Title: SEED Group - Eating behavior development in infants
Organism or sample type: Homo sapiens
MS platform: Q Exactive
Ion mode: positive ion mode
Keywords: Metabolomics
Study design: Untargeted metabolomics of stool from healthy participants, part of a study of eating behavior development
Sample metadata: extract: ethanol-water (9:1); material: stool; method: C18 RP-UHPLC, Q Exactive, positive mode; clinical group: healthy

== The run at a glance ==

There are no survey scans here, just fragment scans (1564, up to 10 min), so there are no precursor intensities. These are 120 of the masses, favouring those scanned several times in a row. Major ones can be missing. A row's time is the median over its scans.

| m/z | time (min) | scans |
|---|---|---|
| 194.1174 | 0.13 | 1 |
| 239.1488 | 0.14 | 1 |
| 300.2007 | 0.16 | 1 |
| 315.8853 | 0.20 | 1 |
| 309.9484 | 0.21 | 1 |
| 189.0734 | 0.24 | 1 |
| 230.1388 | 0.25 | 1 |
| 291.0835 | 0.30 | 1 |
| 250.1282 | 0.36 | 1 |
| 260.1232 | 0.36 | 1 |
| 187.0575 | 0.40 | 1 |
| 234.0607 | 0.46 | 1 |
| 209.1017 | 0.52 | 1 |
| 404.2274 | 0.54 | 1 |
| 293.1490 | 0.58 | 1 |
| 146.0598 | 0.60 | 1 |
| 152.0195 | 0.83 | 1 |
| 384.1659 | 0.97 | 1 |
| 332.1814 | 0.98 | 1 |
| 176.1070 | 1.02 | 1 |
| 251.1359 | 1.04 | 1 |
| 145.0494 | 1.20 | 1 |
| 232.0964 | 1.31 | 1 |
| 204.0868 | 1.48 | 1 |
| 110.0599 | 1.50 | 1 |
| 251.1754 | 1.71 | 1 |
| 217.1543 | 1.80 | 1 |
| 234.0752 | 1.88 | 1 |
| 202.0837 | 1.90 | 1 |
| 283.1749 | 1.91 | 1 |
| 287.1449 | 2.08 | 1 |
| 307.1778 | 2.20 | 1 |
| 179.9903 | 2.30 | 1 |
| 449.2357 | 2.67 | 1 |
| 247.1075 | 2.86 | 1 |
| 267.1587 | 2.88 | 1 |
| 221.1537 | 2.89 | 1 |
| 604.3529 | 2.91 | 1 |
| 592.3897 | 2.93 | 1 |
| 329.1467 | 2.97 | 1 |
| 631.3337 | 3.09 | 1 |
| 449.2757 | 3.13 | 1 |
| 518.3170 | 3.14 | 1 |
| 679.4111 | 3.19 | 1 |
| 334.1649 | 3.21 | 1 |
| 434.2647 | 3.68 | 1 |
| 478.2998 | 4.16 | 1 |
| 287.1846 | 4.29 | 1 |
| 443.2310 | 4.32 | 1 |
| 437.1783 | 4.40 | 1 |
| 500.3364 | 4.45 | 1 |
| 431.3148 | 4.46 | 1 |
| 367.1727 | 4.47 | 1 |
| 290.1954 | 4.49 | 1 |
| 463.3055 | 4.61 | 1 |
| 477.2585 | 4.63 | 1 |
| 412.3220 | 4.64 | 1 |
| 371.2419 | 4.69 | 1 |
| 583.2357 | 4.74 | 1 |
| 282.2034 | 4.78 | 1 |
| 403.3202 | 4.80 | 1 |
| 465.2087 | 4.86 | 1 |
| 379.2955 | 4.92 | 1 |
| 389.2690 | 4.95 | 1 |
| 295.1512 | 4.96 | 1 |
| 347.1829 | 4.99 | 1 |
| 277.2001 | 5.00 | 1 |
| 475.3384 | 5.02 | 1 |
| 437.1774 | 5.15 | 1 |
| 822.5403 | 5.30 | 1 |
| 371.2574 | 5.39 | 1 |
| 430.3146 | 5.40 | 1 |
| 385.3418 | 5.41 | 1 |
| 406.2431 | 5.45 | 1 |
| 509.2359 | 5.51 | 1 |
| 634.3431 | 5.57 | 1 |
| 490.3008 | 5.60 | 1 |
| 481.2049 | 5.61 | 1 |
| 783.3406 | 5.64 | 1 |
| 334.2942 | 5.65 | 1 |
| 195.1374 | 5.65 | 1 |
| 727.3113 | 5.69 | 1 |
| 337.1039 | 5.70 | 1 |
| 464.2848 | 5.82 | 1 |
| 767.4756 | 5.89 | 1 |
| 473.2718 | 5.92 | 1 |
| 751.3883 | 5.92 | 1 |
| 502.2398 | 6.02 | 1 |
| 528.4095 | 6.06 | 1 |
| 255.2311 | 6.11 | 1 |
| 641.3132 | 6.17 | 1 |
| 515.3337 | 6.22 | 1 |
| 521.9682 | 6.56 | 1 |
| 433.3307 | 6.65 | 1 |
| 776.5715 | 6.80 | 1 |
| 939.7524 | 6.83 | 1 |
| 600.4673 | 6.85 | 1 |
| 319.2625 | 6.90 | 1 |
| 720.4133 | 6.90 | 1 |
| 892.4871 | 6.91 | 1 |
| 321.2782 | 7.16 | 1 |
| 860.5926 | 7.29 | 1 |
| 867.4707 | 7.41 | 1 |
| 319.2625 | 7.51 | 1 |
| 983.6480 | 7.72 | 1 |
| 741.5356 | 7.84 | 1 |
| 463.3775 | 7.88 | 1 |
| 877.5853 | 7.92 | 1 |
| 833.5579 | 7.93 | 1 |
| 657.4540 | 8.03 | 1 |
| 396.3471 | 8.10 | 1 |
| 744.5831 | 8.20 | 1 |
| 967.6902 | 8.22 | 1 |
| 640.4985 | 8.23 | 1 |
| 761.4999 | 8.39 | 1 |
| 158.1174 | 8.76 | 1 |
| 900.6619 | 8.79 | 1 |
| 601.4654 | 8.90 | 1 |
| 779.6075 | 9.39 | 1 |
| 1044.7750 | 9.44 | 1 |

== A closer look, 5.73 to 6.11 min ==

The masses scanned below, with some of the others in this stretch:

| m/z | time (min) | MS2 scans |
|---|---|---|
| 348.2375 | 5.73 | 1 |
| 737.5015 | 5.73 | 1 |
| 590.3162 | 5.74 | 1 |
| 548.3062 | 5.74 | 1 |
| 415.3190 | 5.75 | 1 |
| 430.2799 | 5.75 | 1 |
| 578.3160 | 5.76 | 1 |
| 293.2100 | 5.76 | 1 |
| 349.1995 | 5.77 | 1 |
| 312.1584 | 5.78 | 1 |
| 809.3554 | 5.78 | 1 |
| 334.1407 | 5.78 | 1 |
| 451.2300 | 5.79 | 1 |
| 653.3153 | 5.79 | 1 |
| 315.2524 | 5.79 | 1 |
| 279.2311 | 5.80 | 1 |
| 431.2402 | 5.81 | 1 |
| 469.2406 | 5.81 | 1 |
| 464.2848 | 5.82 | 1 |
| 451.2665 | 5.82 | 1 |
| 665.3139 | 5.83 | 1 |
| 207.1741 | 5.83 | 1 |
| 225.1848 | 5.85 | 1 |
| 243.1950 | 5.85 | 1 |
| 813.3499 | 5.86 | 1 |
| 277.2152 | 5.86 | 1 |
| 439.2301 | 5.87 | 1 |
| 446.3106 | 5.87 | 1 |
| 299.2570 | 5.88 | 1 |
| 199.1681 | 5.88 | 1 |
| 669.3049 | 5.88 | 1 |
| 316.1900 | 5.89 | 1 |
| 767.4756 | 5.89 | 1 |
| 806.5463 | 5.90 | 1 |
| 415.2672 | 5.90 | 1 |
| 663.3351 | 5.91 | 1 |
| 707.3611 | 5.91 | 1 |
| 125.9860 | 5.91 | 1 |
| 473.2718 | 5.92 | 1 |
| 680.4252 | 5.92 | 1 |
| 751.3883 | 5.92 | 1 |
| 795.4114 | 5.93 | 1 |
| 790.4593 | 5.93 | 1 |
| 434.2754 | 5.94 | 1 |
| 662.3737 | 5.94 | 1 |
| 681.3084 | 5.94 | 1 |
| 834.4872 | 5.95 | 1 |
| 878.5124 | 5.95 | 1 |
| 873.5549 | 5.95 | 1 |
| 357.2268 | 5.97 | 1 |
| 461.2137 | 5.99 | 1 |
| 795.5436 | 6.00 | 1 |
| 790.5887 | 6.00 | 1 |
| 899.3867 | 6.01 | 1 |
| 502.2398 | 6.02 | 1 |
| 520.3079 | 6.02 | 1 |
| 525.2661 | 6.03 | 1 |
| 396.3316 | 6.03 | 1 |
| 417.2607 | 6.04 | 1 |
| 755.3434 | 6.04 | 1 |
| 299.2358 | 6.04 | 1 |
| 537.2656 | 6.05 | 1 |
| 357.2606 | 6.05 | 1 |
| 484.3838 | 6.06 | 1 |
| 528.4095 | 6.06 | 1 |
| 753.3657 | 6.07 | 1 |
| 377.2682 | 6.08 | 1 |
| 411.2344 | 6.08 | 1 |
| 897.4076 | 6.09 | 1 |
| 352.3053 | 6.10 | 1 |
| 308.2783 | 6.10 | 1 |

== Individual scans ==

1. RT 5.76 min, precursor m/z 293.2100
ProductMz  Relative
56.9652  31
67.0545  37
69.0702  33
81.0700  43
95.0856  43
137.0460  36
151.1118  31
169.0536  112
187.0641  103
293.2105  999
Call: Ion formula C18H29O3+; adduct and structure open.
Peak formulas, by exact mass:
293.2105 C18H29O3+ (precursor)
151.1118 C10H15O+
95.0856 C7H11+
81.0700 C6H9+
69.0702 C5H9+
67.0545 C5H7+

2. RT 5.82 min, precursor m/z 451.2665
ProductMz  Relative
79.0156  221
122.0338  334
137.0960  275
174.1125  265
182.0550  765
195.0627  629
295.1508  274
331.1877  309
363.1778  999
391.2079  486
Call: Tentative composition C23H40NaO7+. Another ion of the same compound would help confirm this.
Peak formulas, by exact mass:
391.2079 C20H32NaO6+ (C3H8O lost)
363.1778 C18H28NaO6+ (C5H12O lost)
331.1877 C18H28NaO4+
295.1508 C14H24NaO5+
195.0627 C8H12NaO4+
137.0960 C9H13O+
79.0156 C3H4NaO+

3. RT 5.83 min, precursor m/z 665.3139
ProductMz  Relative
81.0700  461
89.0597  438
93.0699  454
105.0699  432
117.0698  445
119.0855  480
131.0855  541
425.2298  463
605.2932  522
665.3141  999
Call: Likely formula C32H50O13 ([M+Na]+, ion C32H50NaO13+). Another ion of the same compound would help confirm this.
Peak formulas, by exact mass:
665.3141 C32H50NaO13+ (precursor)
605.2932 C30H46NaO11+ (C2H4O2 lost)
425.2298 C24H34NaO5+
131.0855 C10H11+
119.0855 C9H11+
117.0698 C9H9+
105.0699 C8H9+
93.0699 C7H9+
89.0597 C4H9O2+
81.0700 C6H9+

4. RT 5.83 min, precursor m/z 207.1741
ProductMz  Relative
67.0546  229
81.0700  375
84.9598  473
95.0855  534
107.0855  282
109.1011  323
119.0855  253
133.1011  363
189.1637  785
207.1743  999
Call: Likely formula C14H22O ([M+H]+, ion C14H23O+).
Peak formulas, by exact mass:
207.1743 C14H23O+ (precursor)
189.1637 C14H21+ (H2O lost)
119.0855 C9H11+ (C5H12O lost)
109.1011 C8H13+ (C6H10O lost)
107.0855 C8H11+
95.0855 C7H11+
81.0700 C6H9+
67.0546 C5H7+

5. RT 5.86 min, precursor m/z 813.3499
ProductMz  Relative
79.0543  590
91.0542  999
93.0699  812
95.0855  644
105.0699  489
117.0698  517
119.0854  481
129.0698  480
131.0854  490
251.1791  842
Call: Low-mass fragments fit 131.0854 C10H11+, 129.0698 C10H9+, 119.0854 C9H11+, 117.0698 C9H9+, 105.0699 C8H9+, 95.0855 C7H11+, 93.0699 C7H9+, 91.0542 C7H7+, 79.0543 C6H7+.

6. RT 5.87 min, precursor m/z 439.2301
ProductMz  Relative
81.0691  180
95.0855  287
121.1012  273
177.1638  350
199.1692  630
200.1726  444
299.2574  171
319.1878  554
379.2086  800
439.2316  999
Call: Tentative composition C21H36NaO8+.
Peak formulas, by exact mass:
439.2316 C21H36NaO8+ (precursor)
379.2086 C19H32NaO6+ (C2H4O2 lost)
319.1878 C17H28NaO4+
299.2574 C18H35O3+
199.1692 C12H23O2+
177.1638 C13H21+
121.1012 C9H13+
95.0855 C7H11+
81.0691 C6H9+

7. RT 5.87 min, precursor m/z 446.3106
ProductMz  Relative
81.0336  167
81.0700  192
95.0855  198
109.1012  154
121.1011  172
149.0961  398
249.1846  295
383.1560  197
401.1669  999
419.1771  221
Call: Tentative composition C23H44NO7+.
Peak formulas, by exact mass:
149.0961 C10H13O+
121.1011 C9H13+
109.1012 C8H13+
95.0855 C7H11+
81.0700 C6H9+
81.0336 C5H5O+

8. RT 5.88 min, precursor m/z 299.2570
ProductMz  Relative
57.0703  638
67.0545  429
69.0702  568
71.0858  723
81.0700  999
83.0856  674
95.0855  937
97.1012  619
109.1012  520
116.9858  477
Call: Likely formula C18H34O3 ([M+H]+, ion C18H35O3+). Likely class: Fatty Acyls.
Peak formulas, by exact mass:
109.1012 C8H13+
97.1012 C7H13+
95.0855 C7H11+
83.0856 C6H11+
81.0700 C6H9+
71.0858 C5H11+
69.0702 C5H9+
67.0545 C5H7+
57.0703 C4H9+

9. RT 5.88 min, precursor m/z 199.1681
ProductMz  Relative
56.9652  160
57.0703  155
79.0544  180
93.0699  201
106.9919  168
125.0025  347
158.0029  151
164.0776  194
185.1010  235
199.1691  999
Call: Ion formula C12H23O2+; adduct and structure open. A better scan would help confirm this.

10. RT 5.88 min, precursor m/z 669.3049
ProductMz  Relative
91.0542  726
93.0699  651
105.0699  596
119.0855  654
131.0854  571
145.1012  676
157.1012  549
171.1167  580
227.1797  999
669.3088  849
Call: Low-mass fragments fit 171.1167 C13H15+, 157.1012 C12H13+, 145.1012 C11H13+, 131.0854 C10H11+, 119.0855 C9H11+, 105.0699 C8H9+, 93.0699 C7H9+, 91.0542 C7H7+. Tentative formulas, best first: C28H49N2O16+, score 0.17.

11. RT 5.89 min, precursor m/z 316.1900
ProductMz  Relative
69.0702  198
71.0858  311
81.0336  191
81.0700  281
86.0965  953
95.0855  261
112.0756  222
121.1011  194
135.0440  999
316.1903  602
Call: [M+H]+ of C19H25NO3; best candidate, uncertain: piperettine, O=C(CCCCC=Cc1ccc2c(c1)OCO2)N1CCCCC1. Likely class: Benzodioxoles.
Peak formulas, by exact mass:
316.1903 C19H26NO3+ (precursor)
135.0440 C8H7O2+
121.1011 C9H13+
112.0756 C6H10NO+
95.0855 C7H11+
86.0965 C5H12N+
81.0700 C6H9+
81.0336 C5H5O+
71.0858 C5H11+
69.0702 C5H9+
Candidates for C19H25NO3 [M+H]+, with the chance of each:
piperettine, O=C(CCCCC=Cc1ccc2c(c1)OCO2)N1CCCCC1: 0.53
CCC(C=CC(=O)N1CCCCC1)Cc1ccc2c(c1)OCO2: 0.03
something else: 0.44

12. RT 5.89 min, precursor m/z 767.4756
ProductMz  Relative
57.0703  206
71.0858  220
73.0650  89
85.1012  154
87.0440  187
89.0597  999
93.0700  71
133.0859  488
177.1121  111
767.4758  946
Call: Likely formula C36H72O15 ([M+Na]+, ion C36H72NaO15+). A better scan would help confirm this.
Peak formulas, by exact mass:
767.4758 C36H72NaO15+ (precursor)
177.1121 C8H17O4+
93.0700 C7H9+
89.0597 C4H9O2+
87.0440 C4H7O2+
85.1012 C6H13+
73.0650 C4H9O+
71.0858 C5H11+
57.0703 C4H9+
Candidates for C36H72O15 [M+Na]+, with the chance of each:
CCCCCCCCCC(=O)OCCOCCOCCOCCOCCOCCOCCOCCOCCOCCOCCOCCOCCO: 0.38
something else: 0.62

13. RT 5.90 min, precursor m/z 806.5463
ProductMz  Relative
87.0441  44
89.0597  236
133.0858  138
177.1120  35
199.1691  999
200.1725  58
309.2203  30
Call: Likely CCCCCCCCCC(=O)OCCOCCOCCOCCOCCOCCOCCOCCOCCOCCOCCOCCOCCOCCO (C38H76O16, [M+NH4]+). Likely class: Fatty Acyls.
Peak formulas, by exact mass:
199.1691 C12H23O2+ (piece *CCOC(=O)CCCCCCCCC)
89.0597 C4H9O2+ (piece *CCOCCO)
87.0441 C4H7O2+
Candidates for C38H76O16 [M+NH4]+, with the chance of each:
CCCCCCCCCC(=O)OCCOCCOCCOCCOCCOCCOCCOCCOCCOCCOCCOCCOCCOCCO: 0.73
something else: 0.27

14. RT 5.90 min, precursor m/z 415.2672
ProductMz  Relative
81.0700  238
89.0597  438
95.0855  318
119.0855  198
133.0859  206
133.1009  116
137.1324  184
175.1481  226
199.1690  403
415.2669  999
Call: Low-mass fragments fit 137.1324 C10H17+, 119.0855 C9H11+, 95.0855 C7H11+, 89.0597 C4H9O2+, 81.0700 C6H9+. Tentative formulas, best first: C22H39O7+, score 0.32.

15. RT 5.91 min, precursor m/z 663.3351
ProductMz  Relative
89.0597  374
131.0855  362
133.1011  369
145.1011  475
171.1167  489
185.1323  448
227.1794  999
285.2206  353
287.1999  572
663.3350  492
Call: Tentative formulas, best first: C35H51O12+, score 0.51. The first would be C35H50O12 as [M+H]+. If C35H51O12+: assigned product ions: 287.1999 C19H27O2+, 285.2206 C20H29O+, 227.1794 C17H23+, 185.1323 C14H17+, 171.1167 C13H15+, 145.1011 C11H13+, 131.0855 C10H11+, 89.0597 C4H9O2+.

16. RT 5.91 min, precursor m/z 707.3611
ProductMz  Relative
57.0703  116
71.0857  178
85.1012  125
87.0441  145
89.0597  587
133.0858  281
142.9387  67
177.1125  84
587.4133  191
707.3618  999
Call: Low-mass fragments fit 89.0597 C4H9O2+, 87.0441 C4H7O2+, 85.1012 C6H13+, 71.0857 C5H11+, 57.0703 C4H9+.

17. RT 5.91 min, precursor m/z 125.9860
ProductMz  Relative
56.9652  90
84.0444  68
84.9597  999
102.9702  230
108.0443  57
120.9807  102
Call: Probably not a sample metabolite as such: calcium adduct ion, CaC3H4NO2+.

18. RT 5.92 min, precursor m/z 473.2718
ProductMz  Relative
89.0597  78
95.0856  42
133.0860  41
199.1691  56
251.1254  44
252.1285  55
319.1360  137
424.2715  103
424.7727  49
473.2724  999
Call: Likely CCCCCCCCCC(=O)OCCOCCOCCOCCOCCOCC(=O)O (C22H42O9, [M+Na]+).
Peak formulas, by exact mass:
473.2724 C22H42NaO9+ (precursor)
319.1360 C12H24NaO8+
251.1254 C12H20NaO4+
199.1691 C12H23O2+ (piece *CCOC(=O)CCCCCCCCC)
95.0856 C7H11+
89.0597 C4H9O2+
Candidates for C22H42O9 [M+Na]+, with the chance of each:
CCCCCCCCCC(=O)OCCOCCOCCOCCOCCOCC(=O)O: 0.73
something else: 0.27

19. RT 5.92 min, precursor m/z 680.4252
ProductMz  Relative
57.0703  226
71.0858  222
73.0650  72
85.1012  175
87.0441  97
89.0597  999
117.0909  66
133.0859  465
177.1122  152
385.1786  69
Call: Tentatively CCCCCCCCCCCCOCCOCCOCCOCCOCCOCCOCCOCCOCCOS(=O)(=O)O or a related isomer (C30H62O13S, [M+NH4]+). Likely class: Organic sulfuric acids and derivatives.
Peak formulas, by exact mass:
177.1122 C8H17O4+
117.0909 C6H13O2+
89.0597 C4H9O2+
87.0441 C4H7O2+
85.1012 C6H13+
73.0650 C4H9O+
71.0858 C5H11+
57.0703 C4H9+

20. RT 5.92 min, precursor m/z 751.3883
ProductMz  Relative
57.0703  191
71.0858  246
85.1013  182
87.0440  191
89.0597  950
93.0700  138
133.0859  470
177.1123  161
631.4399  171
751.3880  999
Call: Tentative formulas, best first: C39H59O14+, score 0.67. The first would be C39H58O14 as [M+H]+. If C39H59O14+: assigned product ions: 177.1123 C8H17O4+, 93.0700 C7H9+, 89.0597 C4H9O2+, 87.0440 C4H7O2+, 85.1013 C6H13+, 71.0858 C5H11+, 57.0703 C4H9+.

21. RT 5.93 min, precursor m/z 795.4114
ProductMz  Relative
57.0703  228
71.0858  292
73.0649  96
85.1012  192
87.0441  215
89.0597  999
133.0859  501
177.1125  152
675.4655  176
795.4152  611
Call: Low-mass fragments fit 89.0597 C4H9O2+, 87.0441 C4H7O2+, 85.1012 C6H13+, 73.0649 C4H9O+, 71.0858 C5H11+, 57.0703 C4H9+.

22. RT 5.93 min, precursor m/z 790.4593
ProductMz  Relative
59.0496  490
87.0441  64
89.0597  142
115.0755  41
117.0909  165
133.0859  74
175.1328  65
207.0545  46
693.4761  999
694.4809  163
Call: Low-mass fragments fit 89.0597 C4H9O2+, 87.0441 C4H7O2+, 59.0496 C3H7O+.

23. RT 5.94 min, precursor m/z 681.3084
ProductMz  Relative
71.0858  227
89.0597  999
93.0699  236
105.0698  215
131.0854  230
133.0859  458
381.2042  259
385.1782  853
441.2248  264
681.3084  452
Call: Low-mass fragments fit 131.0854 C10H11+, 105.0698 C8H9+, 93.0699 C7H9+, 89.0597 C4H9O2+, 71.0858 C5H11+.

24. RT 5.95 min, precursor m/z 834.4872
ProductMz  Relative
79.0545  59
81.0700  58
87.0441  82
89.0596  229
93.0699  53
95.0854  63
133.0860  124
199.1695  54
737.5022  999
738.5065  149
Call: Low-mass fragments fit 95.0854 C7H11+, 93.0699 C7H9+, 89.0596 C4H9O2+, 87.0441 C4H7O2+, 81.0700 C6H9+, 79.0545 C6H7+.

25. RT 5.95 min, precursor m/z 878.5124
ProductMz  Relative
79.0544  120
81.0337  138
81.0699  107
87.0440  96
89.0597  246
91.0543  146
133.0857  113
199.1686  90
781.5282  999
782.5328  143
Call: Low-mass fragments fit 91.0543 C7H7+, 89.0597 C4H9O2+, 87.0440 C4H7O2+, 81.0699 C6H9+, 81.0337 C5H5O+, 79.0544 C6H7+.

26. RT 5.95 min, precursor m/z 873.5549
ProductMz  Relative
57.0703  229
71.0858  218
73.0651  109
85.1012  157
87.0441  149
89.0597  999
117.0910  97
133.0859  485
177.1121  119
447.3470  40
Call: Low-mass fragments fit 117.0910 C6H13O2+, 89.0597 C4H9O2+, 87.0441 C4H7O2+, 85.1012 C6H13+, 73.0651 C4H9O+, 71.0858 C5H11+, 57.0703 C4H9+.

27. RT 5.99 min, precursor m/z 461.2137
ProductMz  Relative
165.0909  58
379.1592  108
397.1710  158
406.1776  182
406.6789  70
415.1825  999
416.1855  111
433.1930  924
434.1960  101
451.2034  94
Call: No annotation.

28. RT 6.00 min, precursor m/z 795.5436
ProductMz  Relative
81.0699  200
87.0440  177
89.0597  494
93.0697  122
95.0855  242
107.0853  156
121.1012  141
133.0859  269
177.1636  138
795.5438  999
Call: Likely CC(O)COC(C)COC(C)COC(C)COC(C)COC(C)COC(C)COC(C)COC(C)COC(C)COC(C)COC(C)COC(C)CO (C39H80O14, [M+Na]+). Likely class: Organooxygen compounds. Another ion of the same compound would help confirm this.
Peak formulas, by exact mass:
795.5438 C39H80NaO14+ (precursor)
177.1636 C13H21+
121.1012 C9H13+
107.0853 C8H11+
95.0855 C7H11+
93.0697 C7H9+
89.0597 C4H9O2+ (piece *COC(C)CO)
87.0440 C4H7O2+
81.0699 C6H9+

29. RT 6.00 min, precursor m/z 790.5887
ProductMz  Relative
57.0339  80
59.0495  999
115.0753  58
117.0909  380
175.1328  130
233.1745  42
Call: Comes out with scan 28, and together they fit one molecule, C39H80O14, as [M+Na]+ there and [M+NH4]+ here. Likely CC(O)COC(C)COC(C)COC(C)COC(C)COC(C)COC(C)COC(C)COC(C)COC(C)COC(C)COC(C)COC(C)CO (C39H80O14, [M+NH4]+). Likely class: Organooxygen compounds.
Peak formulas, by exact mass:
233.1745 C12H25O4+
175.1328 C9H19O3+
117.0909 C6H13O2+
115.0753 C6H11O2+
59.0495 C3H7O+
57.0339 C3H5O+
Candidates for C39H80O14 [M+NH4]+, with the chance of each:
CC(O)COC(C)COC(C)COC(C)COC(C)COC(C)COC(C)COC(C)COC(C)COC(C)COC(C)COC(C)COC(C)CO: 0.77
something else: 0.23

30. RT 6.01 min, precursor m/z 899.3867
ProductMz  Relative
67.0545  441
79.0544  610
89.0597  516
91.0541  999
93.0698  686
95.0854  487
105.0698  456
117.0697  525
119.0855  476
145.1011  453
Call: Low-mass fragments fit 145.1011 C11H13+, 119.0855 C9H11+, 117.0697 C9H9+, 105.0698 C8H9+, 95.0854 C7H11+, 93.0698 C7H9+, 91.0541 C7H7+, 89.0597 C4H9O2+, 79.0544 C6H7+, 67.0545 C5H7+.

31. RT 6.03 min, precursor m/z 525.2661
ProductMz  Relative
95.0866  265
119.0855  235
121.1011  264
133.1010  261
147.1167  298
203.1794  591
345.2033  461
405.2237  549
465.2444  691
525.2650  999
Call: Mass differences fit C2H4O2 to 465.2444, C6H12O6 to 345.2033. Low-mass fragments fit 147.1167 C11H15+, 121.1011 C9H13+, 119.0855 C9H11+.

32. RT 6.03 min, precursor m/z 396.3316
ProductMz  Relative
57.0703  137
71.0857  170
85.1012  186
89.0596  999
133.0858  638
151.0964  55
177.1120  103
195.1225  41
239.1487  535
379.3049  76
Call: Tentatively 2-[2-[2-[2-(2-decoxyethoxy)ethoxy]ethoxy]ethoxy]ethanol, CCCCCCCCCCOCCOCCOCCOCCOCCO or a related isomer (C20H42O6, [M+NH4]+). Likely class: Organooxygen compounds.
Peak formulas, by exact mass:
379.3049 C20H43O6+ (NH3 lost)
239.1487 C10H23O6+
195.1225 C8H19O5+
177.1120 C8H17O4+
151.0964 C6H15O4+
89.0596 C4H9O2+
85.1012 C6H13+
71.0857 C5H11+
57.0703 C4H9+

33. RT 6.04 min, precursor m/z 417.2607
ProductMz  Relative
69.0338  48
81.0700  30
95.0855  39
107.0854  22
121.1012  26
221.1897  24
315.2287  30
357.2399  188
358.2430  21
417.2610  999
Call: Comes out with scan 32, and the two masses fit one molecule, C20H42O6, as [M+NH4]+ there and [M+K]+ here. So this ion is probably C20H42KO6+.
Peak formulas, by exact mass:
417.2610 C20H42KO6+ (precursor)
357.2399 C18H38KO4+ (C2H4O2 lost)
221.1897 C15H25O+
121.1012 C9H13+
107.0854 C8H11+
95.0855 C7H11+
81.0700 C6H9+
69.0338 C4H5O+

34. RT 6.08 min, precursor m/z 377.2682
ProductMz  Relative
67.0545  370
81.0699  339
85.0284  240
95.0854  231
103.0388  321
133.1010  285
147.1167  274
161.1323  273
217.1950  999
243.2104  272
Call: Tentative composition C21H38NaO4+.
Peak formulas, by exact mass:
243.2104 C18H27+
217.1950 C16H25+
161.1323 C12H17+
147.1167 C11H15+
103.0388 C4H7O3+
95.0854 C7H11+
85.0284 C4H5O2+
81.0699 C6H9+
67.0545 C5H7+

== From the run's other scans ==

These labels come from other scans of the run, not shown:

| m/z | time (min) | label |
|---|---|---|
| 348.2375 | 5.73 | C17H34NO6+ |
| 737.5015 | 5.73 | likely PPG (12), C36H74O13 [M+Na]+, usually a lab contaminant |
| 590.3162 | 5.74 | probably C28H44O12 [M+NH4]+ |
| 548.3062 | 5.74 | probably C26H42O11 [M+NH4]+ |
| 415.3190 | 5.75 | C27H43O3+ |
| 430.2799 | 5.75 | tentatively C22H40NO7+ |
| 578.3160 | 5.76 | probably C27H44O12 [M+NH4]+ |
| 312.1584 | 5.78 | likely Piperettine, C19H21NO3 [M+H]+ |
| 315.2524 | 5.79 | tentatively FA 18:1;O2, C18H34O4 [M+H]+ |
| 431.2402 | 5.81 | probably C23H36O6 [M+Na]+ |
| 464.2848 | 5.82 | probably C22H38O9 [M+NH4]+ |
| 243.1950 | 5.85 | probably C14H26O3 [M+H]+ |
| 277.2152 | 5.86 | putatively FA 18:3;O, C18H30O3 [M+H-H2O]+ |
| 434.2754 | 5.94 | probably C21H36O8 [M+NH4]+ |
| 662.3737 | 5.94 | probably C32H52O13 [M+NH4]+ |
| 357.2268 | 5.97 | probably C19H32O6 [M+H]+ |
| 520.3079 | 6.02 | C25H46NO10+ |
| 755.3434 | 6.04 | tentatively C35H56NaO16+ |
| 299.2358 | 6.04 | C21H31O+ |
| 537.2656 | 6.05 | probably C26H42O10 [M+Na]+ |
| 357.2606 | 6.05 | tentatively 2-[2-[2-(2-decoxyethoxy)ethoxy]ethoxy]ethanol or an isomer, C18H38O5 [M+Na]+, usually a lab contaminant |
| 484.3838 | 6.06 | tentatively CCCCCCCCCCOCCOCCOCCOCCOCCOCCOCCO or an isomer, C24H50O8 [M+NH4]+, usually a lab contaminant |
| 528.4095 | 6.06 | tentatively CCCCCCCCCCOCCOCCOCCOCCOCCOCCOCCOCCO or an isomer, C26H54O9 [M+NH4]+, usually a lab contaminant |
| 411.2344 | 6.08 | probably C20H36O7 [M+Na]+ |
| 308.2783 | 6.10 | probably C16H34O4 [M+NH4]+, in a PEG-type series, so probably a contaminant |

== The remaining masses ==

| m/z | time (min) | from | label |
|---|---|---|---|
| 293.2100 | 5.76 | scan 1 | C18H29O3+ |
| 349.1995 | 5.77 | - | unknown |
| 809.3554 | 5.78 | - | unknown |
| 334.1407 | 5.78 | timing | probably [M+Na]+ of the molecule that gives 312.1584 (likely Piperettine) |
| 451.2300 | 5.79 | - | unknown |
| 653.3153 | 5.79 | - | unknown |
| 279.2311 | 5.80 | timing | probably [M+H-2H2O]+ of the molecule that gives 315.2524 (tentatively FA 18:1;O2) |
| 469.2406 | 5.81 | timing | probably [M+Na]+ of the molecule that gives 464.2848 (C22H38O9) |
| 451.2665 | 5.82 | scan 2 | tentatively C23H40NaO7+ |
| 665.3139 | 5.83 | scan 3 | probably C32H50O13 [M+Na]+ |
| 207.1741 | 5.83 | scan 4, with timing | probably [M+H-2H2O]+ of the molecule that gives 243.1950 (C14H26O3) |
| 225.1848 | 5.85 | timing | probably [M+H-H2O]+ of the molecule that gives 243.1950 (C14H26O3) |
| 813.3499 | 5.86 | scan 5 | unknown |
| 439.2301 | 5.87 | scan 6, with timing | probably [M+Na]+ of the molecule that gives 434.2754 (C21H36O8) |
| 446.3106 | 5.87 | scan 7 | tentatively C23H44NO7+ |
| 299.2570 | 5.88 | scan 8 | probably C18H34O3 [M+H]+ |
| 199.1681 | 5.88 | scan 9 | probably C12H23O2+ |
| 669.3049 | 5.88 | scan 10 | unknown |
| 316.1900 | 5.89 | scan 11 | tentatively piperettine, C19H25NO3 [M+H]+ |
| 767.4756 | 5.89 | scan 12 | probably C36H72O15 [M+Na]+ |
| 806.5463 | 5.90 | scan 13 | likely CCCCCCCCCC(=O)OCCOCCOCCOCCOCCOCCOCCOCCOCCOCCOCCOCCOCCOCCO, C38H76O16 [M+NH4]+, usually a lab contaminant |
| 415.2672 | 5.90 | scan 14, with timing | probably [M+H-2H2O]+ of the molecule that gives 473.2718 (likely CCCCCCCCCC(=O)OCCOCCOCCOCCOCCOCC(=O)O), usually a lab contaminant |
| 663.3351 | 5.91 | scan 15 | unknown |
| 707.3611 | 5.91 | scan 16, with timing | probably [M+2Na-H]+ of the molecule that gives 680.4252 (C30H62O13S), usually a lab contaminant |
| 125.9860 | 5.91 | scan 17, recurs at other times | probably a calcium adduct ion (perhaps background, or a peak's tail) |
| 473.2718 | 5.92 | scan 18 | likely CCCCCCCCCC(=O)OCCOCCOCCOCCOCCOCC(=O)O, C22H42O9 [M+Na]+, usually a lab contaminant |
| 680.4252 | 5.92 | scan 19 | tentatively CCCCCCCCCCCCOCCOCCOCCOCCOCCOCCOCCOCCOCCOS(=O)(=O)O or an isomer, C30H62O13S [M+NH4]+, usually a lab contaminant |
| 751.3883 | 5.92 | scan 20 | unknown |
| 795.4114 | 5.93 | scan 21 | unknown |
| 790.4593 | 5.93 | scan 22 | unknown |
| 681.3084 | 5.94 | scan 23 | unknown |
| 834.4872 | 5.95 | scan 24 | unknown |
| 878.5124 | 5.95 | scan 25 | unknown |
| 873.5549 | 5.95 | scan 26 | unknown |
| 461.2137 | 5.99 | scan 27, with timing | probably [M+2Na-H]+ of the molecule that gives 434.2754 (C21H36O8) |
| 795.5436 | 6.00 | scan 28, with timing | probably [M+Na]+ of the molecule that gives 790.5887 (C39H80O14), usually a lab contaminant |
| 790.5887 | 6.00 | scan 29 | likely CC(O)COC(C)COC(C)COC(C)COC(C)COC(C)COC(C)COC(C)COC(C)COC(C)COC(C)COC(C)COC(C)CO, C39H80O14 [M+NH4]+, usually a lab contaminant |
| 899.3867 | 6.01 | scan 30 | unknown |
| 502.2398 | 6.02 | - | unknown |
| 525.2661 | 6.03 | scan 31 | unknown |
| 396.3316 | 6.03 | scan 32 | tentatively 2-[2-[2-[2-(2-decoxyethoxy)ethoxy]ethoxy]ethoxy]ethanol or an isomer, C20H42O6 [M+NH4]+, usually a lab contaminant |
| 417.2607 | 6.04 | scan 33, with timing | probably [M+K]+ of the molecule that gives 396.3316 (C20H42O6), usually a lab contaminant |
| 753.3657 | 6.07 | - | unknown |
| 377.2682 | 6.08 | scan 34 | tentatively C21H38NaO4+ |
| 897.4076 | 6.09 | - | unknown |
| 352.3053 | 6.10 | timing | probably [M+NH4]+ of the molecule that gives 357.2606 (C18H38O5), usually a lab contaminant |

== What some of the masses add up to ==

- At 5.78 min, 2 masses probably come from one molecule, likely Piperettine (C19H21NO3): 312.1584 [M+H]+ and 334.1407 [M+Na]+.
- At 5.79 min, 2 masses probably come from one molecule, tentatively FA 18:1;O2 (C18H34O4): 315.2524 [M+H]+ and 279.2311 [M+H-2H2O]+.
- At 5.82 min, 2 masses probably come from one molecule, C22H38O9: 464.2848 [M+NH4]+ and 469.2406 [M+Na]+.
- At 5.85 min, 3 masses probably come from one molecule, C14H26O3: 243.1950 [M+H]+, 225.1848 [M+H-H2O]+ and 207.1741 [M+H-2H2O]+.
- At 5.92 min, 2 masses probably come from one molecule, likely CCCCCCCCCC(=O)OCCOCCOCCOCCOCCOCC(=O)O (C22H42O9), usually a lab contaminant: 473.2718 [M+Na]+ and 415.2672 [M+H-2H2O]+.
- At 5.92 min, 2 masses probably come from one molecule, tentatively CCCCCCCCCCCCOCCOCCOCCOCCOCCOCCOCCOCCOCCOS(=O)(=O)O or an isomer (C30H62O13S), usually a lab contaminant: 680.4252 [M+NH4]+ and 707.3611 [M+2Na-H]+.
- At 5.94 min, 3 masses probably come from one molecule, C21H36O8: 434.2754 [M+NH4]+, 439.2301 [M+Na]+ and 461.2137 [M+2Na-H]+.
- At 6.00 min, 2 masses probably come from one molecule, likely CC(O)COC(C)COC(C)COC(C)COC(C)COC(C)COC(C)COC(C)COC(C)COC(C)COC(C)COC(C)COC(C)CO (C39H80O14), usually a lab contaminant: 790.5887 [M+NH4]+ and 795.5436 [M+Na]+.
- At 6.03 min, 2 masses probably come from one molecule, tentatively 2-[2-[2-[2-(2-decoxyethoxy)ethoxy]ethoxy]ethoxy]ethanol or an isomer (C20H42O6), usually a lab contaminant: 396.3316 [M+NH4]+ and 417.2607 [M+K]+.
- At 6.05 min, 2 masses probably come from one molecule, tentatively 2-[2-[2-(2-decoxyethoxy)ethoxy]ethoxy]ethanol or an isomer (C18H38O5), usually a lab contaminant: 357.2606 [M+Na]+ and 352.3053 [M+NH4]+.